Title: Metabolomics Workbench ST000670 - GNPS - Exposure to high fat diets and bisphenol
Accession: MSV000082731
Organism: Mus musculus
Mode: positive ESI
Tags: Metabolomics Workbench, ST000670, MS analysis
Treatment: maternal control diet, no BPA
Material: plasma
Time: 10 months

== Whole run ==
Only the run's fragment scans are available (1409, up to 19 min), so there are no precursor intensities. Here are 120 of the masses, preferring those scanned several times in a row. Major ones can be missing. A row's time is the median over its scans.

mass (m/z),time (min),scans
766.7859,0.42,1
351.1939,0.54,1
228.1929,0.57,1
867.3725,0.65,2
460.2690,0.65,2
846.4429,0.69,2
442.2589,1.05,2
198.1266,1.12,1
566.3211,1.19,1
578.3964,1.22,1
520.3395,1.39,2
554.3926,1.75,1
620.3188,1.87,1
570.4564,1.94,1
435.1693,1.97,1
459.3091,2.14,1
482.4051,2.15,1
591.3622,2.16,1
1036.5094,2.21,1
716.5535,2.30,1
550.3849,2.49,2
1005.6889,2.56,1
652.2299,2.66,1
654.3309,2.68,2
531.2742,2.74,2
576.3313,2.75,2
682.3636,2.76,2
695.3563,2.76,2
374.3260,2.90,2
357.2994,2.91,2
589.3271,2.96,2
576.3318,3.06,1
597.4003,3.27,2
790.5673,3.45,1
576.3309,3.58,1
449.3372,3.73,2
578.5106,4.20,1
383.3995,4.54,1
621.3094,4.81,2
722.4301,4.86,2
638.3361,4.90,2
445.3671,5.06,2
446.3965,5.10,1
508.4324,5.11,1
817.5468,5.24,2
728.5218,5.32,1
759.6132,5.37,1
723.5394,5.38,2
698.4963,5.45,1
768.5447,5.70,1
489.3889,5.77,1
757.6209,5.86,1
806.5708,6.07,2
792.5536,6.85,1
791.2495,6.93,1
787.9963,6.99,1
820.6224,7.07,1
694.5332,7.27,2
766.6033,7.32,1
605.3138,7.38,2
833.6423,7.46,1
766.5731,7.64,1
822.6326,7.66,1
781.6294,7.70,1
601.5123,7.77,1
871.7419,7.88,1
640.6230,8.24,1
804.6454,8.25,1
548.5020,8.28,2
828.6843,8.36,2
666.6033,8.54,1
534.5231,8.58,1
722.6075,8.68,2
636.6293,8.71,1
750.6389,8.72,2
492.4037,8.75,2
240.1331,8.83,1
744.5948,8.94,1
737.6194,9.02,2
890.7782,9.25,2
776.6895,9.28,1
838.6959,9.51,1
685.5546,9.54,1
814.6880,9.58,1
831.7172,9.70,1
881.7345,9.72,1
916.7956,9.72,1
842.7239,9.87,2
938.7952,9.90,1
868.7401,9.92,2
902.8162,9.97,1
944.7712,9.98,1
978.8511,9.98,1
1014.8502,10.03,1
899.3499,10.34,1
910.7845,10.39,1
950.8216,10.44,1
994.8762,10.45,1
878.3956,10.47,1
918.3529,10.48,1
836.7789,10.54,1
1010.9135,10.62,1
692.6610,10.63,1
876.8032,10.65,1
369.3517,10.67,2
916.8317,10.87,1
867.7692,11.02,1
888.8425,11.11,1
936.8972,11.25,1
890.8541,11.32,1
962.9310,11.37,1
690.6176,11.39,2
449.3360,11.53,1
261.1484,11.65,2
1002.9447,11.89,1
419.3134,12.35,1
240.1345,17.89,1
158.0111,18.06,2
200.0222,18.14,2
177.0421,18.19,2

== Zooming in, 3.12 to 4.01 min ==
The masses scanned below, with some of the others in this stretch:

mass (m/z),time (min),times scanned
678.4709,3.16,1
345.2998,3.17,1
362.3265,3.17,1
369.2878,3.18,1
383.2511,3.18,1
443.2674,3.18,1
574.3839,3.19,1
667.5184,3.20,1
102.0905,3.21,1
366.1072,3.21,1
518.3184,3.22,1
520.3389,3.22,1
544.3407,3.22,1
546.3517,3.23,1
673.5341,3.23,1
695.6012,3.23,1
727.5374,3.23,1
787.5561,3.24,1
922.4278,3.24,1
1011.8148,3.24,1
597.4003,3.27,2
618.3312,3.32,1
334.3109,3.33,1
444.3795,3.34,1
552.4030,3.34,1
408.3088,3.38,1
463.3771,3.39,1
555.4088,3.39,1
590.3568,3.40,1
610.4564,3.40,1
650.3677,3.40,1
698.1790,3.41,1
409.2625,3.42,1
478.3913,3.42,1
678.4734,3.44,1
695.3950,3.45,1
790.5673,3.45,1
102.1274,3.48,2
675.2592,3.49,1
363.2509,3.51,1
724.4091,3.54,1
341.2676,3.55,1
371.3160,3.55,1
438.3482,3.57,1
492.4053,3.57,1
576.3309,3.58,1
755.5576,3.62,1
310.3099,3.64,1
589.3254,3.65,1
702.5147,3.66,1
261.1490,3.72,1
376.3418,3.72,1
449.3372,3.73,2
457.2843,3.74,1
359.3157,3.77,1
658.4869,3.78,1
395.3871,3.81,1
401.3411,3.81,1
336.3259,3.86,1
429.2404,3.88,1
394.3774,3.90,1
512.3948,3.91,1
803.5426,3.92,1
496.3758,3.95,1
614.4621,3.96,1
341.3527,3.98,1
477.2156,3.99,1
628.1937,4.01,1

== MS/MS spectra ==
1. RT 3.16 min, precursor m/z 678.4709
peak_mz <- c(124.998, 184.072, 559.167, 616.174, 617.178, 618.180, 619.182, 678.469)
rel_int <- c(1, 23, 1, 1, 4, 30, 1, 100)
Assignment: Tentative composition C35H69NO9P+.

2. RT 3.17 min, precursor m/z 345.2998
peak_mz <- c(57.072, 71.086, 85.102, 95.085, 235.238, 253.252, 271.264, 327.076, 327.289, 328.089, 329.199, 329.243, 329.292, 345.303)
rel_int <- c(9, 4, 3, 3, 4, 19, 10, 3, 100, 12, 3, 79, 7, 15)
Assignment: Tentatively the lipid MG 17:0 (C20H40O4, [M+H]+).
Peak formulas, by exact mass:
71.086 C5H11+
253.252 C17H33O+ loss of C3H8O3
271.264 C17H35O2+ loss of C3H6O2
327.289 C20H39O3+ loss of H2O
345.303 C20H41O4+ precursor

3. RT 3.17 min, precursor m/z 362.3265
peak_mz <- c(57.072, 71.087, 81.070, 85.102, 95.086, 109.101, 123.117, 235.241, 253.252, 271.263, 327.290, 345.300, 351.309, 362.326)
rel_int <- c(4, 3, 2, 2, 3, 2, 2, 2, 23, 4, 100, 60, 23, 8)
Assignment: Comes out with scan 2, and the two masses fit one molecule, C20H40O4, as [M+H]+ there and [M+NH4]+ here. Probably MG 17:0, C20H40O4, as [M+NH4]+.
Peak formulas, by exact mass:
253.252 C17H33O+
271.263 C17H35O2+ loss of C3H9NO2
327.290 C20H39O3+ loss of H2O + NH3
345.300 C20H41O4+ loss of NH3
362.326 C20H44NO4+ precursor

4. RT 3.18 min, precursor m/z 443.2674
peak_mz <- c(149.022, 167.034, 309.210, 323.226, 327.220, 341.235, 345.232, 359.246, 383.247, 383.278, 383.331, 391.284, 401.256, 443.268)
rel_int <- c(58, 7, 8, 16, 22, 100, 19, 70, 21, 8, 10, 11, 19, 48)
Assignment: Losses from the precursor: C2H2O to 401.256, C2H4O2 to 383.247. No formula scored well. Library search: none.

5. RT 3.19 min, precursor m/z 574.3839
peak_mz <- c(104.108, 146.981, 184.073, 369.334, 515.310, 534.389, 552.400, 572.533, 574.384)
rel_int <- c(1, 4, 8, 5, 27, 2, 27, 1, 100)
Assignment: Composition C28H58NNaO7P+; not identified further. Likely class: Glycerophospholipids.
Peak formulas, by exact mass:
104.108 C5H14NO+
146.981 C2H5NaO4P+
369.334 C23H45O3+
515.310 C25H49NaO7P+ loss of C3H9N
574.384 C28H58NNaO7P+ precursor

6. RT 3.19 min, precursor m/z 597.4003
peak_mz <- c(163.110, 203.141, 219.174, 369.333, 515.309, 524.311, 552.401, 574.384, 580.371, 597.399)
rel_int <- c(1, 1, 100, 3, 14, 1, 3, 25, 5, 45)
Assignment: Tentative composition C34H53N4O5+.
Peak formulas, by exact mass:
219.174 C15H23O+
580.371 C34H50N3O5+ loss of NH3
597.399 C34H53N4O5+ precursor
Chance of each structure for C34H49N3O5 [M+NH4]+:
Cn1c(=O)n(Cc2cc(C(C)(C)C)c(O)c(C(C)(C)C)c2)c(=O)n(Cc2cc(C(C)(C)C)c(O)c(C(C)(C)C)c2)c1=O: 50%
other: 50%

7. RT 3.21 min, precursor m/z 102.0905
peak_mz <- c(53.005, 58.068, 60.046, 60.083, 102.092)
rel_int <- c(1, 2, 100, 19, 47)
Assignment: Tentative composition C5H12NO+. Much of the strong signal is not assigned to this ion.

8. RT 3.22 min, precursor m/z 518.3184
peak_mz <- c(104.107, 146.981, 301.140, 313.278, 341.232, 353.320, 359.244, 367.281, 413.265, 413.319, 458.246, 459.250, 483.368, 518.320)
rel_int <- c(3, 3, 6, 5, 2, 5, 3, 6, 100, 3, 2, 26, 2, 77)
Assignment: Tentative composition C24H50NNaO7P+. May be an in-source fragment.
Peak formulas, by exact mass:
301.140 C11H26O7P+
459.250 C21H41NaO7P+ loss of C3H9N
518.320 C24H50NNaO7P+ precursor

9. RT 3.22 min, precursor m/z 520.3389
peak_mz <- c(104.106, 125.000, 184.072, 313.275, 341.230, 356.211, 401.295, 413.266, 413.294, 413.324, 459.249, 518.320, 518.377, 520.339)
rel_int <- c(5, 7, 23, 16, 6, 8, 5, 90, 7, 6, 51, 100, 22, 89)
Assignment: Tentative composition C26H51NO7P+.

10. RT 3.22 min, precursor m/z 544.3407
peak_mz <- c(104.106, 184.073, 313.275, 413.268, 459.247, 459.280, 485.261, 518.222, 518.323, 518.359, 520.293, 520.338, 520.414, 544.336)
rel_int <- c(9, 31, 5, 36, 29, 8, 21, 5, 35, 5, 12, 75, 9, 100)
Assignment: Likely formula C28H50NO7P ([M+H]+, ion C28H51NO7P+).
Peak formulas, by exact mass:
104.106 C5H14NO+
184.073 C5H15NO4P+
313.275 C19H37O3+
459.247 C23H40O7P+ loss of C5H11N
518.323 C26H49NO7P+ loss of C2H2
544.336 C28H51NO7P+ precursor

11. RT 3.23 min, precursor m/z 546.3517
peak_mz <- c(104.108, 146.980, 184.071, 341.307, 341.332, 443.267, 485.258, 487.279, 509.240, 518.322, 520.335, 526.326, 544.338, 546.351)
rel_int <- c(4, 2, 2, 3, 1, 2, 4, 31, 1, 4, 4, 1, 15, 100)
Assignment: Probably LPC 18:0, C26H54NO7P, as [M+Na]+.
Peak formulas, by exact mass:
104.108 C5H14NO+
146.980 C2H5NaO4P+
341.307 C24H39N+•
487.279 C23H45NaO7P+ loss of C3H9N
518.322 C24H50NNaO7P+ loss of C2H4
546.351 C26H54NNaO7P+ precursor

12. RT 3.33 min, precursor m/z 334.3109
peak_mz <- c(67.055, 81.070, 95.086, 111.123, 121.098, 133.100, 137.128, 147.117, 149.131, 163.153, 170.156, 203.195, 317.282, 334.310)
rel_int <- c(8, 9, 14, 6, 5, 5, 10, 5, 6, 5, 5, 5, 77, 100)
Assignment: Composition C22H40NO+; not identified further. A better scan would help confirm this.
Peak formulas, by exact mass:
81.070 C6H9+
95.086 C7H11+
133.100 C10H13+
147.117 C11H15+ loss of C11H25NO
317.282 C22H37O+ loss of NH3
334.310 C22H40NO+ precursor

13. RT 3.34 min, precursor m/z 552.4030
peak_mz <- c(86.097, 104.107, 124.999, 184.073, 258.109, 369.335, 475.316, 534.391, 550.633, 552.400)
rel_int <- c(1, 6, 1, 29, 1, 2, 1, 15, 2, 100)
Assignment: lysophosphatidylcholine; LPC 20:0; C28H58NO7P; [M+H]+.
Peak formulas, by exact mass:
104.107 C5H14NO+
124.999 C2H6O4P+
184.073 C5H15NO4P+
369.335 C23H45O3+ loss of C5H14NO4P
534.391 C28H57NO6P+ loss of H2O
552.400 C28H59NO7P+ precursor

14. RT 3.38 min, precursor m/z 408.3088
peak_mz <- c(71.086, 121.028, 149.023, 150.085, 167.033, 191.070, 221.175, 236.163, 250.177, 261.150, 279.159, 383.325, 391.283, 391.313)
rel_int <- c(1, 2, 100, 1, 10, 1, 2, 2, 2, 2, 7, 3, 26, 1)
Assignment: Likely formula C24H38O4 ([M+NH4]+, ion C24H42NO4+).
Peak formulas, by exact mass:
149.023 C8H5O3+
167.033 C8H7O4+
279.159 C16H23O4+ loss of C8H19N
391.283 C24H39O4+ loss of NH3

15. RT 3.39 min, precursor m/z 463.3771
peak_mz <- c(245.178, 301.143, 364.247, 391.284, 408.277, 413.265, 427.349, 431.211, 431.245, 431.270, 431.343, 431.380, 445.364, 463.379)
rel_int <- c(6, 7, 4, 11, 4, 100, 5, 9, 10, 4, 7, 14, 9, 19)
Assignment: Tentative composition C29H51O4+. A better scan would help confirm this. Much of the strong signal is not assigned to this ion.

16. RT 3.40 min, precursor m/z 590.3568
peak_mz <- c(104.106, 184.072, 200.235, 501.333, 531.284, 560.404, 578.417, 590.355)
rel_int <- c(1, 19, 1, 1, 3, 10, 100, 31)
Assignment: Comes out with scan 13, and together they fit one molecule, C28H58NO7P, as [M+H]+ there and [M+K]+ here. That would make the ion C28H58KNO7P+.

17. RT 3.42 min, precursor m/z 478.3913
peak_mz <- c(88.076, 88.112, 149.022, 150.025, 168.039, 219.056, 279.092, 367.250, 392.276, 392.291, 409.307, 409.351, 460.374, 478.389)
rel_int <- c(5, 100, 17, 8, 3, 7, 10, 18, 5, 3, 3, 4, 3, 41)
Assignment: Composition C29H52NO4+; not identified further. A better scan would help confirm this.
Peak formulas, by exact mass:
88.076 C4H10NO+
88.112 C5H14N+
149.022 C8H5O3+
392.276 C23H38NO4+ loss of C6H14
478.389 C29H52NO4+ precursor

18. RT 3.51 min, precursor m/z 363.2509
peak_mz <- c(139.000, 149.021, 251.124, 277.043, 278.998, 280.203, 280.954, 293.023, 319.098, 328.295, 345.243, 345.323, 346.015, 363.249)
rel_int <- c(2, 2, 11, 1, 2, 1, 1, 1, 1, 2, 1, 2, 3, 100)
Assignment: Likely formula C20H36O4 ([M+Na]+, ion C20H36NaO4+). Likely class: Fatty Acyls. Another ion of the same compound would help confirm this.
Peak formulas, by exact mass:
139.000 C4H4NaO4+
149.021 C6H6NaO3+
251.124 C12H20NaO4+ loss of C8H16
280.203 C17H28O3+•
363.249 C20H36NaO4+ precursor

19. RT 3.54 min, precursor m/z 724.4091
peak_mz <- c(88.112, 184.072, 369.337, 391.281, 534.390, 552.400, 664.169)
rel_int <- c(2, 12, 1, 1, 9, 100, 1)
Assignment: Tentative formulas, best first: C34H62NO15+ 0.11. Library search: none.

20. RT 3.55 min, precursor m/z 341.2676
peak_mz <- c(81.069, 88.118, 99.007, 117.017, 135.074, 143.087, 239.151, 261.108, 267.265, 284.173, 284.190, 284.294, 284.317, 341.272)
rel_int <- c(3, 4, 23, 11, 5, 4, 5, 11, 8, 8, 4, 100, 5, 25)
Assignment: Comes out with scan 18, and together they fit one molecule, C20H36O4, as [M+Na]+ there and [M+H]+ here. That would make the ion C20H37O4+.

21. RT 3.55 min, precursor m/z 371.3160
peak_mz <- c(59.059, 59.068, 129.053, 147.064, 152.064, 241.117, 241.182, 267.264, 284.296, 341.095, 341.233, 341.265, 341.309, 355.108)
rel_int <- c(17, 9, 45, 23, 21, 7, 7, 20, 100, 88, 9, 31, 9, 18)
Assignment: Composition C22H43O4+; not identified further. A better scan would help confirm this. Much of the strong signal is not assigned to this ion.

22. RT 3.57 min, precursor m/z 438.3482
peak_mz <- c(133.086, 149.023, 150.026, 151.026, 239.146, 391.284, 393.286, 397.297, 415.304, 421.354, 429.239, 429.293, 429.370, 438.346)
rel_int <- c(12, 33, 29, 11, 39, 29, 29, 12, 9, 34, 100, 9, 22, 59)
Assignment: Tentative composition C26H46NO4+. What was isolated is the M+2 isotope of that ion.

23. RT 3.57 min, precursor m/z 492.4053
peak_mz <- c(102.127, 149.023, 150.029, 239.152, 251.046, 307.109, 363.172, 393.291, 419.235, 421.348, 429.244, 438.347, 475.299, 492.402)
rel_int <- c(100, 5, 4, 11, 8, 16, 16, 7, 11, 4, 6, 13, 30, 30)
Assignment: Tentative composition C30H54NO4+. A better scan would help confirm this.
Peak formulas, by exact mass:
102.127 C6H16N+
149.023 C8H5O3+
239.152 C13H21NO3+•
421.348 C30H45O+
438.347 C30H46O2+•
492.402 C30H54NO4+ precursor

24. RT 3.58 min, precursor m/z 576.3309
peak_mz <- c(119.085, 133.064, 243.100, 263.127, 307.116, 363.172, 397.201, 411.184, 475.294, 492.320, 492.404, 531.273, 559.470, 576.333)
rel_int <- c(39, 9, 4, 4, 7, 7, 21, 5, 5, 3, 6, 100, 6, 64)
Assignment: Losses from the precursor: C2H7N to 531.273. Low-mass fragments fit 119.085 C9H11+. No formula scored well. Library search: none.

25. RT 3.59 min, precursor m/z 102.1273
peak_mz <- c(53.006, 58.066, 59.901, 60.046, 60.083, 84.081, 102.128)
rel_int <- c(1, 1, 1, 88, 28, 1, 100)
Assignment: Tentative composition C6H16N+.

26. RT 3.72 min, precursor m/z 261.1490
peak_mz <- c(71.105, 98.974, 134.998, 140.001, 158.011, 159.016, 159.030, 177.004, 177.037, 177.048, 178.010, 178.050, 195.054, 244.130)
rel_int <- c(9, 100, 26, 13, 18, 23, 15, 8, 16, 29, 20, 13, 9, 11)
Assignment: Tentative composition C16H21O3+. Another ion of the same compound would help confirm this. Much of the strong signal is not assigned to this ion.

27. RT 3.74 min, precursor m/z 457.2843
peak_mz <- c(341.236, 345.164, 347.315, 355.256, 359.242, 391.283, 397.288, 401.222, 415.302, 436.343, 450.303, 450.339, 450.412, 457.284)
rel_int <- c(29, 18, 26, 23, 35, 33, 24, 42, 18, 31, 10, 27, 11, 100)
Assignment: Losses from the precursor: C4H8 to 401.222. No formula scored well. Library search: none.

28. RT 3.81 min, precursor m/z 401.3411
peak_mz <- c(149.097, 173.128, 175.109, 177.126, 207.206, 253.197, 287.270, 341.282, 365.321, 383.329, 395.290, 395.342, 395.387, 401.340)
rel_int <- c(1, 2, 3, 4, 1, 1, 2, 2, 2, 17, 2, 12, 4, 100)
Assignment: Composition C27H45O2+; not identified further. Likely class: Steroids and steroid derivatives.
Peak formulas, by exact mass:
177.126 C12H17O+
341.282 C24H37O+ loss of C3H8O
365.321 C27H41+ loss of 2 H2O
383.329 C27H43O+ loss of H2O
401.340 C27H45O2+ precursor
Chance of each structure for C27H44O2 [M+H]+:
alfacalcidol, C=C1C(=CC=C2CCCC3(C)C2CCC3C(C)CCCC(C)C)CC(O)CC1O: 20%
7-Dehydrocholesterol 5,6-oxide, CC(C)CCCC(C)C1CCC2C3=CC4OC45CC(O)CCC5(C)C3CCC21C: 13%
7alpha-Hydroxy-4-cholesten-3-one, CC(C)CCCC(C)C1CCC2C3C(O)C=C4CC(=O)CCC4(C)C3CCC12C: 10%
CC(C)CCCC(C)C1CCC2C3C4CC(=O)CC5CC5C(C)(O4)C3CCC12C: 3%
other: 54%

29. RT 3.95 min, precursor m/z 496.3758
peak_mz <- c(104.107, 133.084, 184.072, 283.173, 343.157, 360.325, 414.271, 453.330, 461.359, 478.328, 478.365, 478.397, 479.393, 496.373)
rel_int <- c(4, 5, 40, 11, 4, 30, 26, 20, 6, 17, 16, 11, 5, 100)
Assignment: Composition C25H55NO6P+; not identified further.
Peak formulas, by exact mass:
104.107 C5H14NO+
184.072 C5H15NO4P+
360.325 C24H42NO+
453.330 C23H50O6P+ loss of C2H5N
478.365 C25H53NO5P+ loss of H2O
496.373 C25H55NO6P+ precursor

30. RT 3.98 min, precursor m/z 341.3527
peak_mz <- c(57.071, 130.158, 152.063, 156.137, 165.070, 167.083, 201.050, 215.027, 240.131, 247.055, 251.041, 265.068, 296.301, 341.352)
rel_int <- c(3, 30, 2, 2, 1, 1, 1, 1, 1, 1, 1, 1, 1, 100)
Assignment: Likely formula C21H44N2O ([M+H]+, ion C21H45N2O+).
Peak formulas, by exact mass:
57.071 C4H9+
130.158 C8H20N+
156.137 C9H18NO+ loss of C12H27N
341.352 C21H45N2O+ precursor
Chance of each structure for C21H44N2O [M+H]+:
1,1-dibutyl-3-dodecylurea, CCCCCCCCCCCCNC(=O)N(CCCC)CCCC: 46%
other: 54%

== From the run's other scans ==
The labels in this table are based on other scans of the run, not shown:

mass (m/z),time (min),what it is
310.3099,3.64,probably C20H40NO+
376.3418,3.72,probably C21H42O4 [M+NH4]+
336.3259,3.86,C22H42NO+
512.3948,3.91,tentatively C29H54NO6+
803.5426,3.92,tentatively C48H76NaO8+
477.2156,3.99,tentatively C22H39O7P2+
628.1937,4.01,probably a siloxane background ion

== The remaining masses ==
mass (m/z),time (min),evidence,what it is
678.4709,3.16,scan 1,tentatively C35H69NO9P+
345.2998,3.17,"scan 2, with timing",probably [M+H]+ of the molecule that gives 362.3265 (likely MG 17:0)
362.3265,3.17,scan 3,"likely MG 17:0, C20H40O4 [M+NH4]+"
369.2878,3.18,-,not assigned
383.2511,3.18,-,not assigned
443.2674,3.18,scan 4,not assigned
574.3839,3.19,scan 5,C28H58NNaO7P+
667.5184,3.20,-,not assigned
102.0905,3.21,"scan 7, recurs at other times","tentatively C5H12NO+ (the spectrum may be mixed) (perhaps background, or a peak's tail)"
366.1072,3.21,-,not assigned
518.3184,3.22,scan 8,tentatively C24H50NNaO7P+
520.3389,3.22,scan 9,tentatively C26H51NO7P+
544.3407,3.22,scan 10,probably C28H50NO7P [M+H]+
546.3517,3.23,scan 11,"likely LPC 18:0, C26H54NO7P [M+Na]+"
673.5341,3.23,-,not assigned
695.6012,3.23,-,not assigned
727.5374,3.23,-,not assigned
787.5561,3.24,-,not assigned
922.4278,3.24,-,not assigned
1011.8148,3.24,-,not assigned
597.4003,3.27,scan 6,tentatively C34H53N4O5+
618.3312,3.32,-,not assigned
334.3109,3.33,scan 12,probably C22H40NO+
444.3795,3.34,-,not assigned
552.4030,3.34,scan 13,"LPC 20:0, C28H58NO7P [M+H]+"
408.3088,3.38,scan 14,probably C24H38O4 [M+NH4]+
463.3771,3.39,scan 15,tentatively C29H51O4+ (the spectrum may be mixed)
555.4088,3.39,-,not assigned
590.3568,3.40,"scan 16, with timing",probably [M+K]+ of the molecule that gives 552.4030 (LPC 20:0)
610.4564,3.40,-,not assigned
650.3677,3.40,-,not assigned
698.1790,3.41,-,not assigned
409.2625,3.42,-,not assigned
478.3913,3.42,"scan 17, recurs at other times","probably C29H52NO4+ (perhaps background, or a peak's tail)"
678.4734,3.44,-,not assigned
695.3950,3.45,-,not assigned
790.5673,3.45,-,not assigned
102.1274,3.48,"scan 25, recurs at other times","tentatively C6H16N+ (perhaps background, or a peak's tail)"
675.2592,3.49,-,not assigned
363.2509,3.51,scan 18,probably C20H36O4 [M+Na]+
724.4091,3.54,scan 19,not assigned
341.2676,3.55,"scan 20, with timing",probably [M+H]+ of the molecule that gives 363.2509 (C20H36O4)
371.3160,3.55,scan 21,probably C22H43O4+ (the spectrum may be mixed)
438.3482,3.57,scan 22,perhaps an isotope peak of C26H46NO4+
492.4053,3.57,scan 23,tentatively C30H54NO4+
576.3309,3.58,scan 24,not assigned
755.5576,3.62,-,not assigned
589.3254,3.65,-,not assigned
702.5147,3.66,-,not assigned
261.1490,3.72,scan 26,tentatively C16H21O3+ (the spectrum may be mixed)
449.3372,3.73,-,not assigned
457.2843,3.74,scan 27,not assigned
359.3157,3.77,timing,probably [M+H]+ of the molecule that gives 376.3418 (C21H42O4)
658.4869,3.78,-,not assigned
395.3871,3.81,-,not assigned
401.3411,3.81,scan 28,C27H45O2+
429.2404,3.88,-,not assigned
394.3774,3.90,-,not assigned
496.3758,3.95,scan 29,C25H55NO6P+
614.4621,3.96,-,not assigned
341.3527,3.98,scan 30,probably C21H44N2O [M+H]+

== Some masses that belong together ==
- At 3.17 min, 2 masses probably come from one molecule, likely MG 17:0 (C20H40O4): 362.3265 [M+NH4]+ and 345.2998 [M+H]+.
- At 3.34 min, 2 masses probably come from one molecule, LPC 20:0 (C28H58NO7P): 552.4030 [M+H]+ and 590.3568 [M+K]+.
- At 3.51 min, 2 masses probably come from one molecule, C20H36O4: 363.2509 [M+Na]+ and 341.2676 [M+H]+.
- At 3.72 min, 2 masses probably come from one molecule, C21H42O4: 376.3418 [M+NH4]+ and 359.3157 [M+H]+.